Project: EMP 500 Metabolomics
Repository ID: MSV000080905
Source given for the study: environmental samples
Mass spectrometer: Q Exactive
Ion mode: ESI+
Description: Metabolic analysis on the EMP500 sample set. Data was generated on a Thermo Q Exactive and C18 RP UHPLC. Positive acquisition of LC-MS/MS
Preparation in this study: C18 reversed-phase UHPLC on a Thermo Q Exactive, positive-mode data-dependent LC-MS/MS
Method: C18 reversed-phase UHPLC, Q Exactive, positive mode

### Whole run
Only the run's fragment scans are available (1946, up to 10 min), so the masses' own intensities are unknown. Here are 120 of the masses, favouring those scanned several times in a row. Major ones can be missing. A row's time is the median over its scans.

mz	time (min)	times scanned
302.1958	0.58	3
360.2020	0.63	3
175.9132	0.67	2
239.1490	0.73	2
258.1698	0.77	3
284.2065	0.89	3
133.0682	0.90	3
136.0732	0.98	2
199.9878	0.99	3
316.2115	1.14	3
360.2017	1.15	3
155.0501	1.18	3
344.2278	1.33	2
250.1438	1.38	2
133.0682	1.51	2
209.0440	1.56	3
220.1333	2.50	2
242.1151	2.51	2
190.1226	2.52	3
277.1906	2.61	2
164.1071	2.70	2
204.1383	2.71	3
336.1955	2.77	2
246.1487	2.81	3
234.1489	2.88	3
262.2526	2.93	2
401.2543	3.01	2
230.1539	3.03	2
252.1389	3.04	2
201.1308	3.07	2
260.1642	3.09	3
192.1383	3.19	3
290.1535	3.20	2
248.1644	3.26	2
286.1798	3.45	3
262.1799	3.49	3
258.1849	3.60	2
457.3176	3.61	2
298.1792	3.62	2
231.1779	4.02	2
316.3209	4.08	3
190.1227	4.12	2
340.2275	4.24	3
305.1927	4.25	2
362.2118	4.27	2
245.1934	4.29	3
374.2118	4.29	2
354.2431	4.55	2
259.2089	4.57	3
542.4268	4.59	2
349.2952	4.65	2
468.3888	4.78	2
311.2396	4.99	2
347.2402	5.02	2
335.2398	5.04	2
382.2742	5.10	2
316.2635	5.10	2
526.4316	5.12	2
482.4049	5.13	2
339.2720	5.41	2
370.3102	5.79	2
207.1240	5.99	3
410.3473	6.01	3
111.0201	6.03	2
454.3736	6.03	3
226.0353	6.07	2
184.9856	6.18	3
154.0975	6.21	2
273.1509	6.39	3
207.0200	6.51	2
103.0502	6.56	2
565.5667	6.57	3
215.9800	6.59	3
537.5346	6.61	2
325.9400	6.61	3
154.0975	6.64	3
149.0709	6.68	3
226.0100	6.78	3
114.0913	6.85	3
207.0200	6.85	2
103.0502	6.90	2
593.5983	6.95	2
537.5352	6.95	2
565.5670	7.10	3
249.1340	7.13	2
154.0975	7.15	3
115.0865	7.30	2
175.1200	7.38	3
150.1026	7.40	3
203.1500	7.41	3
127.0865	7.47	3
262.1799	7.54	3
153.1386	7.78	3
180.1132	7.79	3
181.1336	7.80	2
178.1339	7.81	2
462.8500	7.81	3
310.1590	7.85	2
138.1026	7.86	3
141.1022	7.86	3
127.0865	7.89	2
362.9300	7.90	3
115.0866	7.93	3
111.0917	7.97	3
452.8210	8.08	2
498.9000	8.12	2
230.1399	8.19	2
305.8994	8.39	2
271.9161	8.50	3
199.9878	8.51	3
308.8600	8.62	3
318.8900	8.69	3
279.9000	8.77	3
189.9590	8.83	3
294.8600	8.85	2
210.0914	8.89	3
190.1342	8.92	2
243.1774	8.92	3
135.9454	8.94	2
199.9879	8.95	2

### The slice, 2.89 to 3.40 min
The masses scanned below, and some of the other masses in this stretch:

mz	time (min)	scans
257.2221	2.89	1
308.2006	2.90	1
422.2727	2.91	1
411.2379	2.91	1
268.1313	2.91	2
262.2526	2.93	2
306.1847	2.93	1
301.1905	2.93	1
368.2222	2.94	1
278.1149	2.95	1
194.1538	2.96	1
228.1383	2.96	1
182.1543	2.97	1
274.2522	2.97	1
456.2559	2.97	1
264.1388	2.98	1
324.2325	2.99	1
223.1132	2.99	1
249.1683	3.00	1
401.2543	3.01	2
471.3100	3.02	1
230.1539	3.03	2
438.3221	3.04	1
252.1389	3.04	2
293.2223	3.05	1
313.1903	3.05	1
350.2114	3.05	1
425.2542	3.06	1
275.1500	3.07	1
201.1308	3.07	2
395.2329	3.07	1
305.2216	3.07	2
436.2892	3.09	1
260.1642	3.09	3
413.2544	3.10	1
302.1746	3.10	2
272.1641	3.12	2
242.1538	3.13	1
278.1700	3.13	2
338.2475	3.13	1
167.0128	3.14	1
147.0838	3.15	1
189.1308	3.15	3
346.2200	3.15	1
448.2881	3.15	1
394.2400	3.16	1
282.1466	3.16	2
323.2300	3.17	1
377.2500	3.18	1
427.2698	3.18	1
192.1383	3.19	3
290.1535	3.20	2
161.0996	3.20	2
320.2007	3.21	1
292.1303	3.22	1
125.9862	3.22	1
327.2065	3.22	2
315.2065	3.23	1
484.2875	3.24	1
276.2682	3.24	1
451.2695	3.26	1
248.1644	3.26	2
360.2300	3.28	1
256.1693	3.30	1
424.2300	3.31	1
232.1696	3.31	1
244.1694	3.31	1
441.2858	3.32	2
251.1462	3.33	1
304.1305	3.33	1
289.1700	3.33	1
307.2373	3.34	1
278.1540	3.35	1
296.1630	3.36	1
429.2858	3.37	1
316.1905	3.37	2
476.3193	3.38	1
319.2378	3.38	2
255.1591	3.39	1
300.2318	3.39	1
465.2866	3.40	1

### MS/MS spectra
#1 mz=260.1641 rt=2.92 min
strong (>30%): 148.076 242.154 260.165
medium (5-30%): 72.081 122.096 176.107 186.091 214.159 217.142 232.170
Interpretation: Composition C16H22NO2+; not identified further. Confidence 1.00.
Annotated peaks: 260.165 = C16H22NO2+ precursor | 242.154 = C16H20NO+ (H2O lost) | 232.170 = C15H22NO+ (CO lost) | 214.159 = C15H20N+ (CH2O2 lost) | 186.091 = C12H12NO+ (C4H10O lost) | 176.107 = C11H14NO+ (C5H8O lost) | 148.076 = C9H10NO+ | 122.096 = C8H12N+ | 72.081 = C4H10N+

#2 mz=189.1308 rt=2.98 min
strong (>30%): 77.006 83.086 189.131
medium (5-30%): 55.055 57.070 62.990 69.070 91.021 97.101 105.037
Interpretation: Likely formula C10H20OS ([M+H]+, ion C10H21OS+). Confidence 0.91.
Annotated peaks: 189.131 = C10H21OS+ precursor | 105.037 = C4H9OS+ (C6H12 lost) | 97.101 = C7H13+ (C3H8OS lost) | 91.021 = C3H7OS+ (C7H14 lost) | 83.086 = C6H11+ | 77.006 = C2H5OS+ | 69.070 = C5H9+ | 62.990 = CH3OS+ | 57.070 = C4H9+ | 55.055 = C4H7+

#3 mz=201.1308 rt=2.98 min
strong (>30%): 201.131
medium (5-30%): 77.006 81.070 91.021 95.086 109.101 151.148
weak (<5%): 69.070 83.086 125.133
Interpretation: Composition C11H21OS+; not identified further. Confidence 0.95.
Annotated peaks: 201.131 = C11H21OS+ precursor | 151.148 = C11H19+ (H2OS lost) | 125.133 = C9H17+ (C2H4OS lost) | 109.101 = C8H13+ (C3H8OS lost) | 95.086 = C7H11+ | 91.021 = C3H7OS+ | 83.086 = C6H11+ | 81.070 = C6H9+ | 77.006 = C2H5OS+ | 69.070 = C5H9+

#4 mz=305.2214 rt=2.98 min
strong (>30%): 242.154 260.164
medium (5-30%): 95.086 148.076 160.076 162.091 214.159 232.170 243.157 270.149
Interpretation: Losses from the precursor: C2H7N to 260.164, C3H9NO2 to 214.159. Low-mass fragments fit 95.086 C7H11+. Ranked ion formulas (unconfirmed): C18H29N2O2+ 0.14.

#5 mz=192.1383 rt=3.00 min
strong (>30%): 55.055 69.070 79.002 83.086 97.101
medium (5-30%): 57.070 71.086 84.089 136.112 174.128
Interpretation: Composition C12H18NO+; not identified further. Confidence 0.99.
Annotated peaks: 174.128 = C12H16N+ (H2O lost) | 136.112 = C9H14N+ (C3H4O lost) | 97.101 = C7H13+ (C5H5NO lost) | 83.086 = C6H11+ | 71.086 = C5H11+ | 69.070 = C5H9+ | 57.070 = C4H9+ | 55.055 = C4H7+

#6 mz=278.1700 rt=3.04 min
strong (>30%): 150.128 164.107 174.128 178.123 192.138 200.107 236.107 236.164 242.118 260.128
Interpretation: Low-mass fragments fit 174.128 C12H16N+, 150.128 C10H16N+.

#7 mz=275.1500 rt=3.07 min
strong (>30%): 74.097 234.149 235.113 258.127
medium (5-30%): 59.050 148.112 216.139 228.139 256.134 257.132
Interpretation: Low-mass fragments fit 148.112 C10H14N+, 74.097 C4H12N+, 59.050 C3H7O+.

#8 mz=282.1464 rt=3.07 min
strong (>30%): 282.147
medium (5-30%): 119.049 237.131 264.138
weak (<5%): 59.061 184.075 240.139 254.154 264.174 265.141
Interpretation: Composition C16H21NNaO2+; not identified further. This ion alone may not settle the call.

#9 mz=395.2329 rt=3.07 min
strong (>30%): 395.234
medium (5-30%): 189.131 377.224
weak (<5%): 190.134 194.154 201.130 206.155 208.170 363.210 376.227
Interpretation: Tentative composition C24H31N2O3+.

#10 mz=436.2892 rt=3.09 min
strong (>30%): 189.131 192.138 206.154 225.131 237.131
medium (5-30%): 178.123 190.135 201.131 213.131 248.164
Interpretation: Ranked ion formulas (unconfirmed): C25H42NO3S+ 0.59. The first would be C25H41NO3S as [M+H]+. If C25H42NO3S+: assigned product ions: 248.164 C15H22NO2+, 237.131 C14H21OS+, 225.131 C13H21OS+, 213.131 C12H21OS+, 206.154 C13H20NO+, 201.131 C11H21OS+, 192.138 C12H18NO+, 189.131 C10H21OS+, 178.123 C11H16NO+.

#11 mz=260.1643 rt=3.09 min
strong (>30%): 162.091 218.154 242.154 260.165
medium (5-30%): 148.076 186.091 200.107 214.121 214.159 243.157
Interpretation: Composition C16H22NO2+; not identified further. Confidence 1.00.
Annotated peaks: 260.165 = C16H22NO2+ precursor | 242.154 = C16H20NO+ (H2O lost) | 218.154 = C14H20NO+ (C2H2O lost) | 214.159 = C15H20N+ (CH2O2 lost) | 200.107 = C13H14NO+ (C3H8O lost) | 186.091 = C12H12NO+ (C4H10O lost) | 162.091 = C10H12NO+ (C6H10O lost) | 148.076 = C9H10NO+

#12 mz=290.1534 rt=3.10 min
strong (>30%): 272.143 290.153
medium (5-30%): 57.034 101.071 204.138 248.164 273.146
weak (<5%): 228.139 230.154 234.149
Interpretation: Tentative composition C20H20NO+. Confidence 0.56.
Annotated peaks: 290.153 = C20H20NO+ precursor | 272.143 = C20H18N+ (H2O lost) | 57.034 = C3H5O+

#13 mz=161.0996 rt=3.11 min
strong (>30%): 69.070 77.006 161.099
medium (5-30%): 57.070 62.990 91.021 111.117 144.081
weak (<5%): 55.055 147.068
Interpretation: Likely formula C8H16OS ([M+H]+, ion C8H17OS+). Confidence 0.84.
Annotated peaks: 161.099 = C8H17OS+ precursor | 111.117 = C8H15+ (H2OS lost) | 91.021 = C3H7OS+ (C5H10 lost) | 77.006 = C2H5OS+ (C6H12 lost) | 69.070 = C5H9+ (C3H8OS lost) | 62.990 = CH3OS+ (C7H14 lost) | 57.070 = C4H9+ | 55.055 = C4H7+
Chance of each structure for C8H16OS [M+H]+: 1-sulfinyloctane, CCCCCCCC=S=O: 0.22 | 3-butyl-1-oxido-2,3,4,5-tetrahydrothiophen-1-ium, CCCCC1CC[S+]([O-])C1: 0.04 | 2,4,6-trimethylthiane 1-oxide, CC1CC(C)S(=O)C(C)C1: 0.04 | not listed: 0.70

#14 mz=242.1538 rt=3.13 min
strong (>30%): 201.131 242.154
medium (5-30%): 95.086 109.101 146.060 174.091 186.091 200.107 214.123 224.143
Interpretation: Tentative composition C16H20NO+. Confidence 0.89.
Annotated peaks: 242.154 = C16H20NO+ precursor | 224.143 = C16H18N+ (H2O lost) | 214.123 = C14H16NO+ (C2H4 lost) | 200.107 = C13H14NO+ (C3H6 lost) | 186.091 = C12H12NO+ (C4H8 lost) | 174.091 = C11H12NO+ (C5H8 lost) | 146.060 = C9H8NO+ (C7H12 lost) | 109.101 = C8H13+ | 95.086 = C7H11+

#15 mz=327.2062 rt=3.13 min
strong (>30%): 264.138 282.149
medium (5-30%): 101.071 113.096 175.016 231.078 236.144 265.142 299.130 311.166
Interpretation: Likely formula C20H23NO2 ([M+NH4]+, ion C20H27N2O2+). This scan alone may not settle the call. Confidence 0.70.
Annotated peaks: 282.149 = C18H20NO2+ (C2H7N lost) | 264.138 = C18H18NO+ | 236.144 = C17H18N+ (C3H9NO2 lost) | 113.096 = C7H13O+ | 101.071 = C4H9N2O+

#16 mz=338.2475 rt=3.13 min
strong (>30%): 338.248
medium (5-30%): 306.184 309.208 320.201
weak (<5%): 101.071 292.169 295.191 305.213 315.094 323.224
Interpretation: Low-mass fragments fit 101.071 C4H9N2O+.

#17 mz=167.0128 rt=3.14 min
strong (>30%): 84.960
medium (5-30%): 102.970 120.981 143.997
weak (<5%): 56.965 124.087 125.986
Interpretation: Probably not a sample metabolite as such: calcium adduct ion, CaC5H7N2O2+. Confidence 0.89.

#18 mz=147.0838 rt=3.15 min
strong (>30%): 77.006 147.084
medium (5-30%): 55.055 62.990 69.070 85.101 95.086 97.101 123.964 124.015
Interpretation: Likely formula C7H14OS ([M+H]+, ion C7H15OS+). Confidence 0.84.
Annotated peaks: 147.084 = C7H15OS+ precursor | 97.101 = C7H13+ (H2OS lost) | 95.086 = C7H11+ | 85.101 = C6H13+ (CH2OS lost) | 77.006 = C2H5OS+ (C5H10 lost) | 69.070 = C5H9+ (C2H6OS lost) | 62.990 = CH3OS+ (C6H12 lost) | 55.055 = C4H7+ (C3H8OS lost)

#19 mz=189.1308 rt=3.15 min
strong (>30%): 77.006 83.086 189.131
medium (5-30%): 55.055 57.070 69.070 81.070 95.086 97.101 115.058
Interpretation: Likely formula C10H20OS ([M+H]+, ion C10H21OS+). Confidence 0.91.
Annotated peaks: 189.131 = C10H21OS+ precursor | 115.058 = C6H11S+ (C4H10O lost) | 97.101 = C7H13+ (C3H8OS lost) | 95.086 = C7H11+ | 83.086 = C6H11+ | 81.070 = C6H9+ | 77.006 = C2H5OS+ | 69.070 = C5H9+ | 57.070 = C4H9+ | 55.055 = C4H7+

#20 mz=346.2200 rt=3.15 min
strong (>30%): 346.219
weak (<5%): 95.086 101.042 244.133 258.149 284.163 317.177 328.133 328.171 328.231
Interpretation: Low-mass fragments fit 95.086 C7H11+.

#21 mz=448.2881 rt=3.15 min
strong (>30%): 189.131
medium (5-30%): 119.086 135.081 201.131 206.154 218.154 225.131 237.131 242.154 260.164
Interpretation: Ranked ion formulas (unconfirmed): C26H42NO3S+ 0.87. If C26H42NO3S+: assigned ions: 260.164 C16H22NO2+, 242.154 C16H20NO+, 237.131 C14H21OS+, 225.131 C13H21OS+, 218.154 C14H20NO+, 206.154 C13H20NO+, 201.131 C11H21OS+, 189.131 C10H21OS+, 135.081 C9H11O+, 119.086 C9H11+.

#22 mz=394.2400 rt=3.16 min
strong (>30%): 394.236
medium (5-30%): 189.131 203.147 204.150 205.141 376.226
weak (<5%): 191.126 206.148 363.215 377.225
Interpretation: Unassigned.

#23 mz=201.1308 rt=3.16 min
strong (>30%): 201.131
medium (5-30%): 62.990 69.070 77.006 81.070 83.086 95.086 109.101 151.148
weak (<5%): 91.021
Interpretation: Composition C11H21OS+; not identified further. Confidence 0.95.
Annotated peaks: 201.131 = C11H21OS+ precursor | 151.148 = C11H19+ (H2OS lost) | 109.101 = C8H13+ (C3H8OS lost) | 95.086 = C7H11+ | 91.021 = C3H7OS+ | 83.086 = C6H11+ | 81.070 = C6H9+ | 77.006 = C2H5OS+ | 69.070 = C5H9+ | 62.990 = CH3OS+

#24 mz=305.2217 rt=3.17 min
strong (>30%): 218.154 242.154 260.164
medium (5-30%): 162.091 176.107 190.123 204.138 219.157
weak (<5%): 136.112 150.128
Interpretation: Tentative composition C18H29N2O2+. Confidence 0.56.
Annotated peaks: 260.164 = C16H22NO2+ (C2H7N lost) | 242.154 = C16H20NO+ | 218.154 = C14H20NO+ (C4H9NO lost) | 204.138 = C13H18NO+ | 190.123 = C12H16NO+ | 176.107 = C11H14NO+ | 162.091 = C10H12NO+ | 150.128 = C10H16N+ | 136.112 = C9H14N+

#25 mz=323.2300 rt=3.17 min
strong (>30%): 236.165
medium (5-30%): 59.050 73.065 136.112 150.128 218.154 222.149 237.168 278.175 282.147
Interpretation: Low-mass fragments fit 73.065 C4H9O+, 59.050 C3H7O+.

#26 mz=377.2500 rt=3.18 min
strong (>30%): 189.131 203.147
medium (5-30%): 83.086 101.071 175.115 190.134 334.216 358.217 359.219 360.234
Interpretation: Possibly a dimer of the ion at 189.131. Low-mass fragments fit 101.071 C4H9N2O+, 83.086 C6H11+.

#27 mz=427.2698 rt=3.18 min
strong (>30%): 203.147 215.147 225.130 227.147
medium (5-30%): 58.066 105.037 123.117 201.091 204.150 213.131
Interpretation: Low-mass fragments fit 123.117 C9H15+, 58.066 C3H8N+.

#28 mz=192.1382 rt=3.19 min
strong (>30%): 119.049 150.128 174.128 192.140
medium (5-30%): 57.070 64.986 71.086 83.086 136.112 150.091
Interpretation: Composition C12H18NO+; not identified further. Confidence 1.00.
Annotated peaks: 192.140 = C12H18NO+ precursor | 174.128 = C12H16N+ (H2O lost) | 150.128 = C10H16N+ (C2H2O lost) | 150.091 = C9H12NO+ (C3H6 lost) | 136.112 = C9H14N+ (C3H4O lost) | 119.049 = C8H7O+ (C4H11N lost) | 83.086 = C6H11+ | 71.086 = C5H11+ | 57.070 = C4H9+

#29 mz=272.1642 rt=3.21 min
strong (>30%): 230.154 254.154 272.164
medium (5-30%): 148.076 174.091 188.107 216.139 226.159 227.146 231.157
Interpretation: Likely formula C17H21NO2 ([M+H]+, ion C17H22NO2+). Confidence 0.95.
Annotated peaks: 272.164 = C17H22NO2+ precursor | 254.154 = C17H20NO+ (H2O lost) | 230.154 = C15H20NO+ (C2H2O lost) | 226.159 = C16H20N+ (CH2O2 lost) | 216.139 = C14H18NO+ (C3H4O lost) | 188.107 = C12H14NO+ (C5H8O lost) | 174.091 = C11H12NO+ (C6H10O lost) | 148.076 = C9H10NO+

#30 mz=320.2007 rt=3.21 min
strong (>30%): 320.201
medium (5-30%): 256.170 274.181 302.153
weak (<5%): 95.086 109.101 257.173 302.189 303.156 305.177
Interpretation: Tentative composition C22H26NO+. This scan alone may not settle the call.

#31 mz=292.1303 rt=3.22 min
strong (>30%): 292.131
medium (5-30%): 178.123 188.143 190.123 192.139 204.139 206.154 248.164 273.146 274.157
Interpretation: Composition C17H19NNaO2+; not identified further. This ion alone may not settle the call.

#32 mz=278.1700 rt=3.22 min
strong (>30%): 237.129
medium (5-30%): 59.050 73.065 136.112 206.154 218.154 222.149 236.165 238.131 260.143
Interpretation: Low-mass fragments fit 136.112 C9H14N+, 73.065 C4H9O+, 59.050 C3H7O+. Ranked ion formulas (unconfirmed): C15H24N3S+ 0.10.

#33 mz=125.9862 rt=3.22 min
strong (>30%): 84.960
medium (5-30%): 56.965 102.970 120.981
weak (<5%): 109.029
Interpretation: Probably not a sample metabolite as such: calcium adduct ion, CaC3H4NO2+. Confidence 0.65.

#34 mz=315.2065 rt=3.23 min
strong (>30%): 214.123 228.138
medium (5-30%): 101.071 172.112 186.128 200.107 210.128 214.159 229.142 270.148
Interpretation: Composition C19H27N2O2+; not identified further. Confidence 0.96.
Annotated peaks: 270.148 = C17H20NO2+ (C2H7N lost) | 228.138 = C15H18NO+ (C4H9NO lost) | 214.159 = C15H20N+ | 214.123 = C14H16NO+ | 210.128 = C15H16N+ | 200.107 = C13H14NO+ | 186.128 = C13H16N+ | 172.112 = C12H14N+ | 101.071 = C4H9N2O+

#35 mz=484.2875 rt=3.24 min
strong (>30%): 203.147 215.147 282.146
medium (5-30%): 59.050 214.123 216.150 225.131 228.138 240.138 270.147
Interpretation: Tentative composition C25H42NO8+. This scan alone may not settle the call. Some main peaks are unassigned, so the spectrum may be mixed.

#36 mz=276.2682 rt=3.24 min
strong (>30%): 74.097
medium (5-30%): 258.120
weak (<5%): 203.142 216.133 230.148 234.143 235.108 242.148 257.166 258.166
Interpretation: Low-mass fragments fit 74.097 C4H12N+. Ranked ion formulas (unconfirmed): C19H34N+ 0.51.

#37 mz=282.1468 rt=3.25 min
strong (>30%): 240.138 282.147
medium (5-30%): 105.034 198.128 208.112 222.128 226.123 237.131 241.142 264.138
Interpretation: Likely formula C16H21NO2 ([M+Na]+, ion C16H21NNaO2+). This ion alone may not settle the call. Confidence 0.82.
Annotated peaks: 282.147 = C16H21NNaO2+ precursor | 240.138 = C16H18NO+ | 226.123 = C15H16NO+ | 222.128 = C16H16N+ | 208.112 = C15H14N+ | 198.128 = C14H16N+ (C2H5NaO2 lost) | 105.034 = C7H5O+

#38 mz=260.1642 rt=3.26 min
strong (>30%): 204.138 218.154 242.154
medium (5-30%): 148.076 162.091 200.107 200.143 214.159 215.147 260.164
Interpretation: Appears at about the same time as scan 37, and the two masses fit one molecule, C16H21NO2, as [M+Na]+ there and [M+H]+ here. So this ion is probably C16H22NO2+.
Annotated peaks: 260.164 = C16H22NO2+ precursor | 242.154 = C16H20NO+ (H2O lost) | 218.154 = C14H20NO+ (C2H2O lost) | 214.159 = C15H20N+ (CH2O2 lost) | 204.138 = C13H18NO+ (C3H4O lost) | 200.143 = C14H18N+ (C2H4O2 lost) | 200.107 = C13H14NO+ (C3H8O lost) | 162.091 = C10H12NO+ (C6H10O lost) | 148.076 = C9H10NO+

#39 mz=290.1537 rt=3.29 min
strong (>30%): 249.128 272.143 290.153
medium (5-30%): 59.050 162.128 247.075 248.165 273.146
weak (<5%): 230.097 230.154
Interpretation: Formula only (level 4): C20H19NO, [M+H]+.
Annotated peaks: 290.153 = C20H20NO+ precursor | 272.143 = C20H18N+ (H2O lost) | 249.128 = C18H17O+ (C2H3N lost) | 59.050 = C3H7O+

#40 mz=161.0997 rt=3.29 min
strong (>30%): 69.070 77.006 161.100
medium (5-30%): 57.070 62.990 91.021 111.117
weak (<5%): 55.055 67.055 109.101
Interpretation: Likely formula C8H16OS ([M+H]+, ion C8H17OS+). Confidence 0.85.
Annotated peaks: 161.100 = C8H17OS+ precursor | 111.117 = C8H15+ (H2OS lost) | 109.101 = C8H13+ | 91.021 = C3H7OS+ (C5H10 lost) | 77.006 = C2H5OS+ (C6H12 lost) | 69.070 = C5H9+ (C3H8OS lost) | 67.055 = C5H7+ | 62.990 = CH3OS+ (C7H14 lost) | 57.070 = C4H9+ | 55.055 = C4H7+
Chance of each structure for C8H16OS [M+H]+: 1-sulfinyloctane, CCCCCCCC=S=O: 0.22 | 3-butyl-1-oxido-2,3,4,5-tetrahydrothiophen-1-ium, CCCCC1CC[S+]([O-])C1: 0.04 | 2,4,6-trimethylthiane 1-oxide, CC1CC(C)S(=O)C(C)C1: 0.04 | not listed: 0.70

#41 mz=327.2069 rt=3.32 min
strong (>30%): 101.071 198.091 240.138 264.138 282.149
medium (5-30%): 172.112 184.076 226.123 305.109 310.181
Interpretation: Likely formula C20H23NO2 ([M+NH4]+, ion C20H27N2O2+). Confidence 0.85.
Annotated peaks: 310.181 = C20H24NO2+ (NH3 lost) | 282.149 = C18H20NO2+ (C2H7N lost) | 264.138 = C18H18NO+ | 240.138 = C16H18NO+ (C4H9NO lost) | 226.123 = C15H16NO+ | 198.091 = C13H12NO+ | 184.076 = C12H10NO+ | 172.112 = C12H14N+ | 101.071 = C4H9N2O+

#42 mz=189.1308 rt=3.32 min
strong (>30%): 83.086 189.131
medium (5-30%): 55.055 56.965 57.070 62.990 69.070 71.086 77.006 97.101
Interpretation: Likely formula C10H20OS ([M+H]+, ion C10H21OS+). Confidence 0.88.
Annotated peaks: 189.131 = C10H21OS+ precursor | 97.101 = C7H13+ (C3H8OS lost) | 83.086 = C6H11+ | 77.006 = C2H5OS+ | 71.086 = C5H11+ | 69.070 = C5H9+ | 62.990 = CH3OS+ | 57.070 = C4H9+ | 55.055 = C4H7+

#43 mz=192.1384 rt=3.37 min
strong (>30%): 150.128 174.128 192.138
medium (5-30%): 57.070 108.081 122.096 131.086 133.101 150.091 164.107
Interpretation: Composition C12H18NO+; not identified further. Confidence 0.99.
Annotated peaks: 192.138 = C12H18NO+ precursor | 174.128 = C12H16N+ (H2O lost) | 164.107 = C10H14NO+ (C2H4 lost) | 150.128 = C10H16N+ (C2H2O lost) | 150.091 = C9H12NO+ (C3H6 lost) | 133.101 = C10H13+ (C2H5NO lost) | 131.086 = C10H11+ (C2H7NO lost) | 122.096 = C8H12N+ (C4H6O lost) | 108.081 = C7H10N+ (C5H8O lost) | 57.070 = C4H9+

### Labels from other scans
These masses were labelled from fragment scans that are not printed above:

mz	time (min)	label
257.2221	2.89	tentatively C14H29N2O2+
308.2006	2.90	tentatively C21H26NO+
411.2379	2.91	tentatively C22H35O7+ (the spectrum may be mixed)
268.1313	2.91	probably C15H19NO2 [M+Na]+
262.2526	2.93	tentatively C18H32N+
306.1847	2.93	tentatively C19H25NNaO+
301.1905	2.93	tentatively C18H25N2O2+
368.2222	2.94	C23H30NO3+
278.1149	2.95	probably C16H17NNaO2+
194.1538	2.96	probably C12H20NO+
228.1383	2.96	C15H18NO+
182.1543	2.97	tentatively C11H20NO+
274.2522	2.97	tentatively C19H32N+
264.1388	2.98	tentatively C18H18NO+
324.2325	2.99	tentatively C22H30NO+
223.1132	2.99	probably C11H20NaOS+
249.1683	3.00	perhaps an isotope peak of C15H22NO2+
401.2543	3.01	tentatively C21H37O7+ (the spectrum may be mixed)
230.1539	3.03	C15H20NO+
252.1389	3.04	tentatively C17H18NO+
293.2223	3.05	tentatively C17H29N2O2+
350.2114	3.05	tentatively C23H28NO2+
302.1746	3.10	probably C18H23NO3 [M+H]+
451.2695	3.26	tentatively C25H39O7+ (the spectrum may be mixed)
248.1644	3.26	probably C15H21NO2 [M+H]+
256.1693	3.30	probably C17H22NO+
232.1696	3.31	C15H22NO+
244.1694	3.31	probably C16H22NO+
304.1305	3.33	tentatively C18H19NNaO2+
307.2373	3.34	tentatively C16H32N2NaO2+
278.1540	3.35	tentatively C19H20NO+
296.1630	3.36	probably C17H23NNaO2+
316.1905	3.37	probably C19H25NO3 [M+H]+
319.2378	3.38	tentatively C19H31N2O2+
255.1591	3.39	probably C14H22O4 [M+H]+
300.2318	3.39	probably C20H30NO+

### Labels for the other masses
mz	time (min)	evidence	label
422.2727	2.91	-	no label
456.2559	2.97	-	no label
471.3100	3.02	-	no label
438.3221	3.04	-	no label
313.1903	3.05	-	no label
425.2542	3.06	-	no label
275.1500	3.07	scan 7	no label
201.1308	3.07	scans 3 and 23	C11H21OS+
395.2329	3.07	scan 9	tentatively C24H31N2O3+
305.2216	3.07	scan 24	tentatively C18H29N2O2+
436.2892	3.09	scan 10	no label
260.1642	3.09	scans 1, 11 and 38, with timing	probably [M+H]+ of the molecule that gives 282.1466 (C16H21NO2)
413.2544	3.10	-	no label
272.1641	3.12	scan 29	probably C17H21NO2 [M+H]+
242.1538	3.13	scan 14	tentatively C16H20NO+
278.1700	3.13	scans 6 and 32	no label
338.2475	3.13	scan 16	no label
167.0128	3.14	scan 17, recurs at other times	probably a calcium adduct ion (perhaps background, or a peak's tail)
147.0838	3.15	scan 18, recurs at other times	probably C7H14OS [M+H]+ (perhaps background, or a peak's tail)
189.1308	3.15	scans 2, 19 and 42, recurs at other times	probably C10H20OS [M+H]+ (perhaps background, or a peak's tail)
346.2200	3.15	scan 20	no label
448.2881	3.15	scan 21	no label
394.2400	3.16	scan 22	no label
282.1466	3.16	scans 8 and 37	probably C16H21NO2 [M+Na]+
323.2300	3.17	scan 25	no label
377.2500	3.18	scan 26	no label
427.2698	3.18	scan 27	no label
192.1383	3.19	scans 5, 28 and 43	C12H18NO+
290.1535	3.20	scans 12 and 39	probably C20H19NO [M+H]+
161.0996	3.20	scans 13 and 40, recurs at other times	probably C8H16OS [M+H]+ (perhaps background, or a peak's tail)
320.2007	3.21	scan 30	tentatively C22H26NO+
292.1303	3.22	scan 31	probably C17H19NNaO2+
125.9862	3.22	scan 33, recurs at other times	probably a calcium adduct ion (perhaps background, or a peak's tail)
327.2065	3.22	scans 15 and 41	probably C20H23NO2 [M+NH4]+
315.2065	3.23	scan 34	C19H27N2O2+
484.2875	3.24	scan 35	tentatively C25H42NO8+ (the spectrum may be mixed)
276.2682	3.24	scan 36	no label
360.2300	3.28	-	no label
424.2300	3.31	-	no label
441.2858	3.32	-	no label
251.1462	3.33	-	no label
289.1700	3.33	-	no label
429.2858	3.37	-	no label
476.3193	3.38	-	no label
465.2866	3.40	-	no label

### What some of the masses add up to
- At 3.16 min, 2 masses probably come from one molecule, C16H21NO2: 282.1466 [M+Na]+ and 260.1642 [M+H]+.